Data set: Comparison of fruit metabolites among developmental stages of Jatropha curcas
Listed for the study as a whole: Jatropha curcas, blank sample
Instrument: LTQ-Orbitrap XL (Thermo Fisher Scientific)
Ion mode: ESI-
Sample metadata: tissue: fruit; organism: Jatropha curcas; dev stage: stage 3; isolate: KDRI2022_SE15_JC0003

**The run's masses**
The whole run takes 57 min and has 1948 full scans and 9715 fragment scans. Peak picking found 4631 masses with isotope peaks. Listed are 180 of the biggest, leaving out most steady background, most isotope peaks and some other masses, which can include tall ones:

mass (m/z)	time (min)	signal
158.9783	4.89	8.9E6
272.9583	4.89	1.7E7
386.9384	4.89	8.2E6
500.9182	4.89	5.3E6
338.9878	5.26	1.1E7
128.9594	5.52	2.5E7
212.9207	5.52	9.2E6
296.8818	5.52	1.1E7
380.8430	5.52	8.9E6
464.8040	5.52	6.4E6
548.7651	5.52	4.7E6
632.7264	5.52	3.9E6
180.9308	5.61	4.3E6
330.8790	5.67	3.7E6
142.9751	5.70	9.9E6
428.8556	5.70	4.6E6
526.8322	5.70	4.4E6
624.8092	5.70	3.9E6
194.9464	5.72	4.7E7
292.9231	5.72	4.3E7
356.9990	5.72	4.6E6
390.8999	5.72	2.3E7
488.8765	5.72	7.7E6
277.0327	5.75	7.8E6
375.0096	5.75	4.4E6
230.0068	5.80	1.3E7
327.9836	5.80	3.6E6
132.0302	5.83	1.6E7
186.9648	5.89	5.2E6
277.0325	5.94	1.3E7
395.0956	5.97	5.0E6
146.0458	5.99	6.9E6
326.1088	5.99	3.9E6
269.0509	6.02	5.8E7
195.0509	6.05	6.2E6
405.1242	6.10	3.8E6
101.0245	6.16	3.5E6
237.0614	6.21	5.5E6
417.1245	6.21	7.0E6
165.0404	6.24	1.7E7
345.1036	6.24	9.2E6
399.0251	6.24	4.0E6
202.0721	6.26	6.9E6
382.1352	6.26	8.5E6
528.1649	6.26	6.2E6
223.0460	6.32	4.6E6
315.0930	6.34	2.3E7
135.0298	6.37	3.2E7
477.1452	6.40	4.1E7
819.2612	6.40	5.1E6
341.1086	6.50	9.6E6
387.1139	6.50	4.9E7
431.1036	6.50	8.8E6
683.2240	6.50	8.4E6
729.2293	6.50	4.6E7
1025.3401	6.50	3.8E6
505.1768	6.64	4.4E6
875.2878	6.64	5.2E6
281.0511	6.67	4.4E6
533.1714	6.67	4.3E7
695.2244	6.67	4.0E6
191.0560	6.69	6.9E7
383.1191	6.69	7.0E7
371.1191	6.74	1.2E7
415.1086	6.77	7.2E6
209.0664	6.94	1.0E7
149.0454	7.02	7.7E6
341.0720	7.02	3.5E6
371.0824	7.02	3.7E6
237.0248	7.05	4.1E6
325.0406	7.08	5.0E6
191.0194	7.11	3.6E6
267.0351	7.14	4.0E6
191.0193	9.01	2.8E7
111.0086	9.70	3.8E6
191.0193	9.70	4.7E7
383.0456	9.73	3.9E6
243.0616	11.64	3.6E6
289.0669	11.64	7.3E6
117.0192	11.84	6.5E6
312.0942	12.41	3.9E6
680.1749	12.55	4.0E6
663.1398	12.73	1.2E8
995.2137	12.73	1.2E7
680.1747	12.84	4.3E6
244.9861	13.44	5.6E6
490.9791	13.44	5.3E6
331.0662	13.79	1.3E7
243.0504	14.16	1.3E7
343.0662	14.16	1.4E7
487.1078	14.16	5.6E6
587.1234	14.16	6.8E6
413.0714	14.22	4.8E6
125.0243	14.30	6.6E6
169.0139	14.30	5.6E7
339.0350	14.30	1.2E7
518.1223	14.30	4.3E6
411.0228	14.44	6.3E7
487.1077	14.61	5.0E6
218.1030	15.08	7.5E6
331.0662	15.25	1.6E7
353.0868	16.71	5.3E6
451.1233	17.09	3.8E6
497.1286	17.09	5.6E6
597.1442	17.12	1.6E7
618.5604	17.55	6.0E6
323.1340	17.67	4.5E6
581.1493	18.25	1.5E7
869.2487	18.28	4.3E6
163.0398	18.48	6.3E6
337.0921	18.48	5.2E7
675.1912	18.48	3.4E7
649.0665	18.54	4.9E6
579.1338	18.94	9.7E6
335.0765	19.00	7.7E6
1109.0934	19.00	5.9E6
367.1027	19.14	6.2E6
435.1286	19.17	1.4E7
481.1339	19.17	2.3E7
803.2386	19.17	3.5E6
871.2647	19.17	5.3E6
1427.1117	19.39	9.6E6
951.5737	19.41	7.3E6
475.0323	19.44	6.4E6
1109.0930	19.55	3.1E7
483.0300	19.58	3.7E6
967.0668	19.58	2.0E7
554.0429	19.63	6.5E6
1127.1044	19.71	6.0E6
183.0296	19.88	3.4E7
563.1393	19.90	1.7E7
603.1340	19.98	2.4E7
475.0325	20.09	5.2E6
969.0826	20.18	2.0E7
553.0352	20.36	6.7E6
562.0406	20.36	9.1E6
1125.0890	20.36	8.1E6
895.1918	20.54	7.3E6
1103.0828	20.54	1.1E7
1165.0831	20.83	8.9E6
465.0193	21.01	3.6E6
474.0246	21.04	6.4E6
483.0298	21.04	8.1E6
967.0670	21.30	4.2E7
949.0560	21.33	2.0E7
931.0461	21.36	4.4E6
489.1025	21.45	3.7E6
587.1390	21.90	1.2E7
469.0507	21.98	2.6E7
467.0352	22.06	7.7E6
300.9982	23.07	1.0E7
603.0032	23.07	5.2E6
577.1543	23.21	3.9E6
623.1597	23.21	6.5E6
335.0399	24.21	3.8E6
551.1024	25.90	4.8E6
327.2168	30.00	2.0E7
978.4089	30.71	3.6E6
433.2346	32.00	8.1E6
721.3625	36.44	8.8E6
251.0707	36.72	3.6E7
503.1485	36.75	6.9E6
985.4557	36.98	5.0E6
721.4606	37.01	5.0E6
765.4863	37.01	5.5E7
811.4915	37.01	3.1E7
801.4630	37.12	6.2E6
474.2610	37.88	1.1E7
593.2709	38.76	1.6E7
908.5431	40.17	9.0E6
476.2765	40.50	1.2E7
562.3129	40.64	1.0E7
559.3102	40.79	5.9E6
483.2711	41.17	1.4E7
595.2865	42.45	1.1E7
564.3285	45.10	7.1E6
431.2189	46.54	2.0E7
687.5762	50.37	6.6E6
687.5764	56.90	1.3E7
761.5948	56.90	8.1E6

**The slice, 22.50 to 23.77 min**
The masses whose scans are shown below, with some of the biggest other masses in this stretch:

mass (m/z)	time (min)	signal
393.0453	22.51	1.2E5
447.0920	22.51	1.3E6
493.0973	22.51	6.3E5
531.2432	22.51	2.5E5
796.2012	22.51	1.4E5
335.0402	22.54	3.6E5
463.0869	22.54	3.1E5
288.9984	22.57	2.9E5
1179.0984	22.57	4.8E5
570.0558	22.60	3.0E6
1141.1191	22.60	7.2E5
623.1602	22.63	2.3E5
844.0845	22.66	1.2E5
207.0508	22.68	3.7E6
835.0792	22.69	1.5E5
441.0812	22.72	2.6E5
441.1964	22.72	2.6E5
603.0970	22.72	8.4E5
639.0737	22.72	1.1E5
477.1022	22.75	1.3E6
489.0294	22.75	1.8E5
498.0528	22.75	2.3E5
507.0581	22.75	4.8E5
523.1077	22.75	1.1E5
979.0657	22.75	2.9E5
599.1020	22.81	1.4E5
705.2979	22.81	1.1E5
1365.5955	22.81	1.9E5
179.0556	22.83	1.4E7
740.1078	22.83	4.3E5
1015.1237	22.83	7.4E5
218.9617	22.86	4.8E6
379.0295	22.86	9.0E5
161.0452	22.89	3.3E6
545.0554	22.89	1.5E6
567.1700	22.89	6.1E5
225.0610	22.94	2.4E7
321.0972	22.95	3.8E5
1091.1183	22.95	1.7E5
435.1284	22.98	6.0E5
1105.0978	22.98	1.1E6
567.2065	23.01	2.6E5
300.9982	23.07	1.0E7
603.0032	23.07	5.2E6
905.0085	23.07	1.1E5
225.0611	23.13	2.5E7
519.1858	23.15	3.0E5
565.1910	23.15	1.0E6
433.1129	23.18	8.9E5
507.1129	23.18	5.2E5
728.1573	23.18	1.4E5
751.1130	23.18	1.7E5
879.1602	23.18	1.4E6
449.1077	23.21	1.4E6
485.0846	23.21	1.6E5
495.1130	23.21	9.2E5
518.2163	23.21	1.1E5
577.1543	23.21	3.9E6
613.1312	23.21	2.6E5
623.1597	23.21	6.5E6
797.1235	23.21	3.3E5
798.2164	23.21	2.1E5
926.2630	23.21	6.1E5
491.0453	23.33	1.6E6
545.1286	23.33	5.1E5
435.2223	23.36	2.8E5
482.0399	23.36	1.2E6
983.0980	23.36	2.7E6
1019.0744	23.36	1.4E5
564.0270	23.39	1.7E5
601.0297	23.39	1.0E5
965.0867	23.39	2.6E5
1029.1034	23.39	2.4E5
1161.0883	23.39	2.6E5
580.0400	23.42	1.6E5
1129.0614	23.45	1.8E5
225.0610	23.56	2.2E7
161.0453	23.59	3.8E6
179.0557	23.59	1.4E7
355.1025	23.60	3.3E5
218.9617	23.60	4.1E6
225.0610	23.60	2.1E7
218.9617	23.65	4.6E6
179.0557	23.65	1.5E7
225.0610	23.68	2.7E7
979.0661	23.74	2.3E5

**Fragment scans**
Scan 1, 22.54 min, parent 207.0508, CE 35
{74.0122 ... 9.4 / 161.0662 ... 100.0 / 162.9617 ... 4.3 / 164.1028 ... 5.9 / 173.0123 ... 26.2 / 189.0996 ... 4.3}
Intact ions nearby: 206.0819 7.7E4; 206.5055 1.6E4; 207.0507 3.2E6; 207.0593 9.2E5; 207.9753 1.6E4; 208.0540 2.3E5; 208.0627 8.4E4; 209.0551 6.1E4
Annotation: Best ion formula, uncertain: C7H11O7-. This ion alone may not settle the call. Much of the strong signal is not assigned to this ion.

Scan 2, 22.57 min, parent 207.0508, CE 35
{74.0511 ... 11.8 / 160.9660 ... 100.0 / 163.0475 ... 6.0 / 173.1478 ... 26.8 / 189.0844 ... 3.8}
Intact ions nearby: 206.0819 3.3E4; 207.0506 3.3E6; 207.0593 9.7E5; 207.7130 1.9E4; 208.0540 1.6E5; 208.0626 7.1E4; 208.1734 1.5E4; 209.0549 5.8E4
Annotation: Best ion formula, uncertain: C7H11O7-. This ion alone may not settle the call. Much of the strong signal is not assigned to this ion.

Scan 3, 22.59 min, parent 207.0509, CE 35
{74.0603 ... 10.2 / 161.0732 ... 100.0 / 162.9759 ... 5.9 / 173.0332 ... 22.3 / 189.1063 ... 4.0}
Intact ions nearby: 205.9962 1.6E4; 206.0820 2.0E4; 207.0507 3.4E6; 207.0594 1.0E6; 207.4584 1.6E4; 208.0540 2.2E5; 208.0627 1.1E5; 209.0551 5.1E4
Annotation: Best ion formula, uncertain: C7H11O7-. This ion alone may not settle the call. Much of the strong signal is not assigned to this ion.

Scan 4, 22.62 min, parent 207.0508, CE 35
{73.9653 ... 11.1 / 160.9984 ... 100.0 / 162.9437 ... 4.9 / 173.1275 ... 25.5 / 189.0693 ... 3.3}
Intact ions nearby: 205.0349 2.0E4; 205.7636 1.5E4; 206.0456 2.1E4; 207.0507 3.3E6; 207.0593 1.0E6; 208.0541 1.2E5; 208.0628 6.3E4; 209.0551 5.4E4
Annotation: Best ion formula, uncertain: C7H11O7-. This ion alone may not settle the call. Much of the strong signal is not assigned to this ion.

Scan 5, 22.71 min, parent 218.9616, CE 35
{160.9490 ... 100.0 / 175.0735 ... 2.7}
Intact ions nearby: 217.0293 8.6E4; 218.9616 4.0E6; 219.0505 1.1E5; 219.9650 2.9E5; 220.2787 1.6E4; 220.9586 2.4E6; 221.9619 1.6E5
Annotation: Best ion formula, uncertain: C8H5Cl2O3-. Much of the strong signal is not assigned to this ion.

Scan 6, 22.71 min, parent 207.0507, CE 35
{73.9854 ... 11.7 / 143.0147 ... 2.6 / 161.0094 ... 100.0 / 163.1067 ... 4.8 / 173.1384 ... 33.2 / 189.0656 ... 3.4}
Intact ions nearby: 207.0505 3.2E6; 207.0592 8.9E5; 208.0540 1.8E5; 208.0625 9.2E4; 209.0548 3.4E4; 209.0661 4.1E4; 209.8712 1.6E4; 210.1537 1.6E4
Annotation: Best ion formula, uncertain: C7H11O7-.
Fragment ions:
- 161.0094 C5H5O6-

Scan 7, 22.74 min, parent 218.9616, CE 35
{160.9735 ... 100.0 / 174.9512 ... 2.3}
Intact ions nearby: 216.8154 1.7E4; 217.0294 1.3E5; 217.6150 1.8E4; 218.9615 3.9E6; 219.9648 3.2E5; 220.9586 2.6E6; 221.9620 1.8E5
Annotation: Best ion formula, uncertain: C8H5Cl2O3-. Much of the strong signal is not assigned to this ion.

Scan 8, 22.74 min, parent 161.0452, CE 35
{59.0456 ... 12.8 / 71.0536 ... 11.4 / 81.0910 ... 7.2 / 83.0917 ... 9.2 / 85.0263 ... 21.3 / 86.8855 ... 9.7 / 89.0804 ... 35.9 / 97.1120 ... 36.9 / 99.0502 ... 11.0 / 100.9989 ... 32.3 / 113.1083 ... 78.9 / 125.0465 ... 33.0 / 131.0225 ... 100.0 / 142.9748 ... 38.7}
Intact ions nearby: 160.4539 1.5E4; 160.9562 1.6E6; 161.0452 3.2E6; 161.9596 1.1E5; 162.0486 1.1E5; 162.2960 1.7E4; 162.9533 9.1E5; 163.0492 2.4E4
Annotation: Best ion formula, uncertain: C6H9O5-. This scan alone may not settle the call. Much of the strong signal is not assigned to this ion.

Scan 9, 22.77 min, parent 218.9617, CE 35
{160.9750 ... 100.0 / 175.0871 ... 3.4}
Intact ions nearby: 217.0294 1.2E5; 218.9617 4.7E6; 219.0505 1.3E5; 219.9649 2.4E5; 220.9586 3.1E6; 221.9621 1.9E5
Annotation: Best ion formula, uncertain: C8H5Cl2O3-. Much of the strong signal is not assigned to this ion.

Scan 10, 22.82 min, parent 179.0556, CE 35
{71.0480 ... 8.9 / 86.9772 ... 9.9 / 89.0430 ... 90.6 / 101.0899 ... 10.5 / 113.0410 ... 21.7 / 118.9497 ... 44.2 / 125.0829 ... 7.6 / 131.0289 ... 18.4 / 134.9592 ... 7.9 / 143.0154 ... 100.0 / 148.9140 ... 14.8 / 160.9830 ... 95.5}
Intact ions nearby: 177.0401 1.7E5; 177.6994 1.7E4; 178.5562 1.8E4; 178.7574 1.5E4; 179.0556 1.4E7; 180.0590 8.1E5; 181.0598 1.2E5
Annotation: Best ion formula, uncertain: C6H11O6-. This scan alone may not settle the call. Much of the strong signal is not assigned to this ion.

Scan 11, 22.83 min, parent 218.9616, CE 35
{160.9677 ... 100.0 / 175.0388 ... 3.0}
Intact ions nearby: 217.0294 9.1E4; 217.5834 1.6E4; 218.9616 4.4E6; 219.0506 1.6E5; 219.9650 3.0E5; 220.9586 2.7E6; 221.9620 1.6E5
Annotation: Best ion formula, uncertain: C8H5Cl2O3-. Much of the strong signal is not assigned to this ion.

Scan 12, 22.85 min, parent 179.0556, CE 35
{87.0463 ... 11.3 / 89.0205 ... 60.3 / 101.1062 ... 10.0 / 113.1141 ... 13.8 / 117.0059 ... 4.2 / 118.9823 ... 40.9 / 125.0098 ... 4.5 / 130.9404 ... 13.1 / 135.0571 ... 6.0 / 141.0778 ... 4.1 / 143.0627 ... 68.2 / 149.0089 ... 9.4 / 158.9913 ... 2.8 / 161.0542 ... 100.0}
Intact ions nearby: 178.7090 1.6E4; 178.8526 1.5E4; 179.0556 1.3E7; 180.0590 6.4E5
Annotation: Best ion formula, uncertain: C6H11O6-. This ion alone may not settle the call. Much of the strong signal is not assigned to this ion.

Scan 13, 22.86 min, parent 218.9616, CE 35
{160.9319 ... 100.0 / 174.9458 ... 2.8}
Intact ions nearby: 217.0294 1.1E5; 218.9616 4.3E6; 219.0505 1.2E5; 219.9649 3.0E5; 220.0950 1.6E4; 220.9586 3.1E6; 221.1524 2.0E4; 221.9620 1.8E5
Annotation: Best ion formula, uncertain: C8H5Cl2O3-. Much of the strong signal is not assigned to this ion.

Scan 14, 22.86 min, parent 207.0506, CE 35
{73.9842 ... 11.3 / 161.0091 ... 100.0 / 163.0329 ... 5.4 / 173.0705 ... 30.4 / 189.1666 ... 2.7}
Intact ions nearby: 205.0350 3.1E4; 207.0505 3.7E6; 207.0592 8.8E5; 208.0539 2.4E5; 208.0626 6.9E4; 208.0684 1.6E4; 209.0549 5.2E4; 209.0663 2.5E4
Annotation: Best ion formula, uncertain: C7H11O7-. This ion alone may not settle the call.
Fragment ions:
- 161.0091 C5H5O6-

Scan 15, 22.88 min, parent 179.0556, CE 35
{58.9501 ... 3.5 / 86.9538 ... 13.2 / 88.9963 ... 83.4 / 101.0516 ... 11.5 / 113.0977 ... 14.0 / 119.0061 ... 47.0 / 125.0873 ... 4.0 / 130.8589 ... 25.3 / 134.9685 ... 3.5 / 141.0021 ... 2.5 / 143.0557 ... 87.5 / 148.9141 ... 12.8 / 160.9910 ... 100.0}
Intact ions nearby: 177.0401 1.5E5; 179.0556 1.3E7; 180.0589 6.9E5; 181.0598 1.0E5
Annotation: Best ion formula, uncertain: C6H11O6-. This scan alone may not settle the call. Much of the strong signal is not assigned to this ion.

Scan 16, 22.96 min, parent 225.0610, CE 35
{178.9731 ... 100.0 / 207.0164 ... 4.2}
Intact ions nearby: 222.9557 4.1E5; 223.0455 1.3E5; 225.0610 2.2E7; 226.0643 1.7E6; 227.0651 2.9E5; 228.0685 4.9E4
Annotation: Best ion formula, uncertain: C7H13O8-. This ion alone may not settle the call. Much of the strong signal is not assigned to this ion.

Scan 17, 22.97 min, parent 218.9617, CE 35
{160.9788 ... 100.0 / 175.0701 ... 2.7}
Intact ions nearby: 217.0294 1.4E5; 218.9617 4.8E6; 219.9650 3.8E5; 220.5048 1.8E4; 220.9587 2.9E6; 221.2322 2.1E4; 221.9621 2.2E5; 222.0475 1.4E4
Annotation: Best ion formula, uncertain: C8H5Cl2O3-. Much of the strong signal is not assigned to this ion.

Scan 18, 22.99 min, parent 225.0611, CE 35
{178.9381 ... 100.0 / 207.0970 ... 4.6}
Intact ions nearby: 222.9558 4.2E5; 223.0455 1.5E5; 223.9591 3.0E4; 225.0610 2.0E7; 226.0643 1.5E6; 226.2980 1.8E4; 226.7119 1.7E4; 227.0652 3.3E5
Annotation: Best ion formula, uncertain: C7H13O8-. This ion alone may not settle the call. Much of the strong signal is not assigned to this ion.

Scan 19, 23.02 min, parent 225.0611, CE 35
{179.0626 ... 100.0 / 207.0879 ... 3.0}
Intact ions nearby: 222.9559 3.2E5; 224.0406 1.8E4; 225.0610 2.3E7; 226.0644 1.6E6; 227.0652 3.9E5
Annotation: Best ion formula, uncertain: C7H13O8-. This ion alone may not settle the call. Much of the strong signal is not assigned to this ion.

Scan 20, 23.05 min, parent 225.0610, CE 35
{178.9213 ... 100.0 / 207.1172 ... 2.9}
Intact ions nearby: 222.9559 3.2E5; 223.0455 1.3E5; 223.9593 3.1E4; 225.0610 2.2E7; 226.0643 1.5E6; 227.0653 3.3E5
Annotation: Best ion formula, uncertain: C7H13O8-. This scan alone may not settle the call. Much of the strong signal is not assigned to this ion.

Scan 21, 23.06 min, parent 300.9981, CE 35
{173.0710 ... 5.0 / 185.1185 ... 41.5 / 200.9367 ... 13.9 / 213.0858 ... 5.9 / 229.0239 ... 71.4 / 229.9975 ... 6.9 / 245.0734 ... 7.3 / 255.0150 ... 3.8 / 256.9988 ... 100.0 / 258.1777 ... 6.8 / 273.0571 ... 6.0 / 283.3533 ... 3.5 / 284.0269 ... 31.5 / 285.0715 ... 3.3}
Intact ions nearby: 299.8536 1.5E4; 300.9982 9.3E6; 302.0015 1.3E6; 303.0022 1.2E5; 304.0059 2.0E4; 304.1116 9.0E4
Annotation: Ion formula C14H5O8-; adduct and structure open. This scan alone may not settle the call. Much of the strong signal is not assigned to this ion.

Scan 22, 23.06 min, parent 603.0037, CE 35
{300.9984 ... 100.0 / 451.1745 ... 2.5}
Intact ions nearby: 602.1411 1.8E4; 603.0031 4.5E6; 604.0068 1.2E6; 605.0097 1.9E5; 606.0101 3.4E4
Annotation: Best ion formula, uncertain: C28H11O16-. This ion alone may not settle the call.

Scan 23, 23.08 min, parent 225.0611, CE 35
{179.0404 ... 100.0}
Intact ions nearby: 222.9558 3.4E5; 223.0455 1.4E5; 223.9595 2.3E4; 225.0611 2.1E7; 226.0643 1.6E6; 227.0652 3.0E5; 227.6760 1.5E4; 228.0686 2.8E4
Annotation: Best ion formula, uncertain: C7H13O8-. This scan alone may not settle the call. Much of the strong signal is not assigned to this ion.

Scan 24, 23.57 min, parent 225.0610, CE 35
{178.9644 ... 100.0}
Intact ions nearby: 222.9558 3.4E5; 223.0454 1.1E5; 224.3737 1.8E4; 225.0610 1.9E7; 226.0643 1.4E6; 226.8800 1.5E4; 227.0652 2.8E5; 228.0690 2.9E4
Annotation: Best ion formula, uncertain: C7H13O8-. This scan alone may not settle the call. Much of the strong signal is not assigned to this ion.

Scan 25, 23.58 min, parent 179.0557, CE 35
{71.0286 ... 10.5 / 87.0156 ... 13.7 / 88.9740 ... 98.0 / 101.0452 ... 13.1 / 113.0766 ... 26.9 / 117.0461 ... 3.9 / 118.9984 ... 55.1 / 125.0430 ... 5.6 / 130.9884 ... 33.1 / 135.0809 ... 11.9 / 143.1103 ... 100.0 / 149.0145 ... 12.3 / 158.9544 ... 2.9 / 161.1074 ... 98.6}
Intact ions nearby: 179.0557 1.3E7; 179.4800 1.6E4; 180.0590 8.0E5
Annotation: Best ion formula, uncertain: C6H11O6-. This ion alone may not settle the call. Much of the strong signal is not assigned to this ion.

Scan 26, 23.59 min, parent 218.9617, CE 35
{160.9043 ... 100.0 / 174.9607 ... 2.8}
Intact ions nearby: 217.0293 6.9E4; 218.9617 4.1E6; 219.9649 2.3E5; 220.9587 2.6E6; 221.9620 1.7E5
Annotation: Ion formula C8H5Cl2O3-; adduct and structure open. This scan alone may not settle the call. Much of the strong signal is not assigned to this ion.

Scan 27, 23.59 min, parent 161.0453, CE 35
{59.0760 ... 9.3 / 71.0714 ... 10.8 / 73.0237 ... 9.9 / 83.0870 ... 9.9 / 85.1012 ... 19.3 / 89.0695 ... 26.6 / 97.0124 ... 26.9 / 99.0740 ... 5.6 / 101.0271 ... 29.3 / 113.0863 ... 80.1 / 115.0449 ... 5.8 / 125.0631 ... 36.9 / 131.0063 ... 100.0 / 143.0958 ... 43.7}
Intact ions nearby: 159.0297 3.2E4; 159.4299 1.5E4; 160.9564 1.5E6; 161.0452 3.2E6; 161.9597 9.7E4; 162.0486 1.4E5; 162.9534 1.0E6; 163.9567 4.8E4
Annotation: Best ion formula, uncertain: C6H9O5-. This scan alone may not settle the call. Much of the strong signal is not assigned to this ion.

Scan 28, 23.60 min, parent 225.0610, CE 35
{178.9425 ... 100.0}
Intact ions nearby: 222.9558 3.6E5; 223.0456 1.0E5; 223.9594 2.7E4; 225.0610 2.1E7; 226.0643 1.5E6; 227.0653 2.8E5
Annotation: Best ion formula, uncertain: C7H13O8-. This scan alone may not settle the call. Much of the strong signal is not assigned to this ion.

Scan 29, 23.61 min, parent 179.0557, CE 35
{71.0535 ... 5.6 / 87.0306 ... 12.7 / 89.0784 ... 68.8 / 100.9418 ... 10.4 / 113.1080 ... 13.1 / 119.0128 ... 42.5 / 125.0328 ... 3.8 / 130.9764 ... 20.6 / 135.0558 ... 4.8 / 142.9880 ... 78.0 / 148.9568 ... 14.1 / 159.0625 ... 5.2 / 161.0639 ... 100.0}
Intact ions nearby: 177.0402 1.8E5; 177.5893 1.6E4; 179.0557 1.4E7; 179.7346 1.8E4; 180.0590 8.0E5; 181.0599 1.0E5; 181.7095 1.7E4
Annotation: Best ion formula, uncertain: C6H11O6-. This ion alone may not settle the call. Much of the strong signal is not assigned to this ion.

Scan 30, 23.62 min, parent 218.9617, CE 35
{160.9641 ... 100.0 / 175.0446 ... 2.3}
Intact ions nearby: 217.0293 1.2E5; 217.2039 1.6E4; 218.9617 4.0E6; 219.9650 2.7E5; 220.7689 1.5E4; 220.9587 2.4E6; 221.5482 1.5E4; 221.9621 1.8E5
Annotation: Best ion formula, uncertain: C8H5Cl2O3-. Much of the strong signal is not assigned to this ion.

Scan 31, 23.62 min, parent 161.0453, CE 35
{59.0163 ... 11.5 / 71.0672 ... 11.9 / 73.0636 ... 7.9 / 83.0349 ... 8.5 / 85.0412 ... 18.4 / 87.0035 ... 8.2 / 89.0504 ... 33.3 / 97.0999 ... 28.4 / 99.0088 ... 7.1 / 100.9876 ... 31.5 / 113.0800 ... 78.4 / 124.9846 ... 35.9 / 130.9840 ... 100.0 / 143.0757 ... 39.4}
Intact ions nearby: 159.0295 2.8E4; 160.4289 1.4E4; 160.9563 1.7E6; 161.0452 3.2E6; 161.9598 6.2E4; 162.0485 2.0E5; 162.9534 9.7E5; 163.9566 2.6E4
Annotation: Best ion formula, uncertain: C6H9O5-. Much of the strong signal is not assigned to this ion.

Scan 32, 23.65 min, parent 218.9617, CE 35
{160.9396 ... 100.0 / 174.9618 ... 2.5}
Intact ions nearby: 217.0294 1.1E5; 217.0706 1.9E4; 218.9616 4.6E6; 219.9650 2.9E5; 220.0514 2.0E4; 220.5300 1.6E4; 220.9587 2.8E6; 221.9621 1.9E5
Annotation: Best ion formula, uncertain: C8H5Cl2O3-. Much of the strong signal is not assigned to this ion.

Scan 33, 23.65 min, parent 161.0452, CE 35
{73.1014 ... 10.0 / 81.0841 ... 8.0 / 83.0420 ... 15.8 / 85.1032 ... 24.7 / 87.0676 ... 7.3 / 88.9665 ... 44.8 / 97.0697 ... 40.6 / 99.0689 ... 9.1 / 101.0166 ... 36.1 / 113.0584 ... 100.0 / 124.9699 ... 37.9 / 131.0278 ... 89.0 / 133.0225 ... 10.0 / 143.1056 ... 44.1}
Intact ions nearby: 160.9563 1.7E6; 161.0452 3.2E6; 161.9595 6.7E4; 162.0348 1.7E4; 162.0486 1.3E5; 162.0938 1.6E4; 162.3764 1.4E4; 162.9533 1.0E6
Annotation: Best ion formula, uncertain: C6H9O5-. This scan alone may not settle the call. Much of the strong signal is not assigned to this ion.

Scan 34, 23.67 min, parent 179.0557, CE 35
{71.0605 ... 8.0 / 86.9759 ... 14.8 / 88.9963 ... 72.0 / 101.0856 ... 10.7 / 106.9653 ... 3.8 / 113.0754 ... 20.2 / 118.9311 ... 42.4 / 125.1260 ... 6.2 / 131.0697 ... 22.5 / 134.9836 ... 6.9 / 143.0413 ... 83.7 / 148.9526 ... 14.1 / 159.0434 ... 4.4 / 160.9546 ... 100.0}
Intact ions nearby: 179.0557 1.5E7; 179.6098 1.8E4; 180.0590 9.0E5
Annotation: Best ion formula, uncertain: C6H11O6-. This ion alone may not settle the call. Much of the strong signal is not assigned to this ion.

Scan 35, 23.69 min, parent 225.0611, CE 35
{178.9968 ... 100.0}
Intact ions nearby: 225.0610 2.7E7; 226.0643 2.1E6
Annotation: Best ion formula, uncertain: C7H13O8-. This scan alone may not settle the call. Much of the strong signal is not assigned to this ion.

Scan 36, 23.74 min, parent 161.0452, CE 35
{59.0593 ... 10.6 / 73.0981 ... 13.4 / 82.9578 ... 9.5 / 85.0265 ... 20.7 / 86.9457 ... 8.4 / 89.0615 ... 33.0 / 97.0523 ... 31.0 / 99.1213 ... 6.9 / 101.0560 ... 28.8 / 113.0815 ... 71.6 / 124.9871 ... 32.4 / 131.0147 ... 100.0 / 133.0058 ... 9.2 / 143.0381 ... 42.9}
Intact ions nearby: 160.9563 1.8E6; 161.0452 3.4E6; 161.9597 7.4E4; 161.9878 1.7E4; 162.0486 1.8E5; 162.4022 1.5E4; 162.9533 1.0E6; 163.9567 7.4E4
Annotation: Best ion formula, uncertain: C6H9O5-. This scan alone may not settle the call. Much of the strong signal is not assigned to this ion.

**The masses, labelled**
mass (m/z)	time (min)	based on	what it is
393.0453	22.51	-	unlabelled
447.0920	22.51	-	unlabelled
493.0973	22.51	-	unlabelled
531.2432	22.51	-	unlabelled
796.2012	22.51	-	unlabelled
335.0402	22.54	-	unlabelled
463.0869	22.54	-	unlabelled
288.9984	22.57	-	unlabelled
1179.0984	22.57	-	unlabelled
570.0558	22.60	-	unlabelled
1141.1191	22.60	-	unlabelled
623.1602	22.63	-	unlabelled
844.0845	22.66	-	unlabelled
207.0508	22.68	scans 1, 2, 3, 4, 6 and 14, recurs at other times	tentatively C7H11O7- (the spectrum may be mixed) (perhaps background, or a peak's tail)
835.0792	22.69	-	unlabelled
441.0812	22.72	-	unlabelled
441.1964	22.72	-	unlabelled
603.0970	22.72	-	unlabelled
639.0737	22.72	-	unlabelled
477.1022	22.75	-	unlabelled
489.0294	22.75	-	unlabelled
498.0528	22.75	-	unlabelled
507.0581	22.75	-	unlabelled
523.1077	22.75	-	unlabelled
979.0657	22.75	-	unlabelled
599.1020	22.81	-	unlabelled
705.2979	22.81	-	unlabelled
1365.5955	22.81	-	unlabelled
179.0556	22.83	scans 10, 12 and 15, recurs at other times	tentatively C6H11O6- (the spectrum may be mixed) (perhaps background, or a peak's tail)
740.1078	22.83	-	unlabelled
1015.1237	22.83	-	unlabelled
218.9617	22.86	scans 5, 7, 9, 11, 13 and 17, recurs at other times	tentatively C8H5Cl2O3- (the spectrum may be mixed) (perhaps background, or a peak's tail)
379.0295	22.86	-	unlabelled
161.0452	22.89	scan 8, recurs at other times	tentatively C6H9O5- (the spectrum may be mixed) (perhaps background, or a peak's tail)
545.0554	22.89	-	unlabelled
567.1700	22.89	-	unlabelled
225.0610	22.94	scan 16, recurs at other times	tentatively C7H13O8- (the spectrum may be mixed) (perhaps background, or a peak's tail)
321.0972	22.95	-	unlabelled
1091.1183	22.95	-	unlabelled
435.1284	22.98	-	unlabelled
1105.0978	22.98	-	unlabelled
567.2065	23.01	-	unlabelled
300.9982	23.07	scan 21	probably C14H5O8- (the spectrum may be mixed)
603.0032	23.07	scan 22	tentatively C28H11O16-
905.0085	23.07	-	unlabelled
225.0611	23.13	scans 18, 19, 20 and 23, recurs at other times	tentatively C7H13O8- (the spectrum may be mixed) (perhaps background, or a peak's tail)
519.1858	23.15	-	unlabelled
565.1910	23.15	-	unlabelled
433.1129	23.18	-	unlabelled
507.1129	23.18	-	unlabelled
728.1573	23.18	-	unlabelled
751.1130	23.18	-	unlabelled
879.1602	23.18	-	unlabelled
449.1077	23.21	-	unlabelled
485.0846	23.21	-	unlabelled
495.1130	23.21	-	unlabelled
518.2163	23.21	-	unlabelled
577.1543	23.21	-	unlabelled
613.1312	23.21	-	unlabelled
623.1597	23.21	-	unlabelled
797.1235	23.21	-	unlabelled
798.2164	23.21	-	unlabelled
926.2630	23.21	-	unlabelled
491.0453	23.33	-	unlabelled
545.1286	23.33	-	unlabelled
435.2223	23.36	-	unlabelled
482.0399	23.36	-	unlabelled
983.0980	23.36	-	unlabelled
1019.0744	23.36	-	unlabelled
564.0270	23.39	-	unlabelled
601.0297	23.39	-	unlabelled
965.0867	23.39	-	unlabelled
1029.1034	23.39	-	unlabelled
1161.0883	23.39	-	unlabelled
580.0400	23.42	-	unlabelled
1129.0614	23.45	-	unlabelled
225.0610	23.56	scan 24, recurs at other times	tentatively C7H13O8- (the spectrum may be mixed) (perhaps background, or a peak's tail)
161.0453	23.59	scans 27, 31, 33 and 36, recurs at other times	tentatively C6H9O5- (the spectrum may be mixed) (perhaps background, or a peak's tail)
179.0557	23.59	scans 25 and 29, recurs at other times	tentatively C6H11O6- (the spectrum may be mixed) (perhaps background, or a peak's tail)
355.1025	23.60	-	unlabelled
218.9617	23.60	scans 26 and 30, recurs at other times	probably C8H5Cl2O3- (the spectrum may be mixed) (perhaps background, or a peak's tail)
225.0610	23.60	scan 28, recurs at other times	tentatively C7H13O8- (the spectrum may be mixed) (perhaps background, or a peak's tail)
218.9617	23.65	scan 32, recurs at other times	tentatively C8H5Cl2O3- (the spectrum may be mixed) (perhaps background, or a peak's tail)
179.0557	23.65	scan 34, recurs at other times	tentatively C6H11O6- (the spectrum may be mixed) (perhaps background, or a peak's tail)
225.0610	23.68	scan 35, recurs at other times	tentatively C7H13O8- (the spectrum may be mixed) (perhaps background, or a peak's tail)
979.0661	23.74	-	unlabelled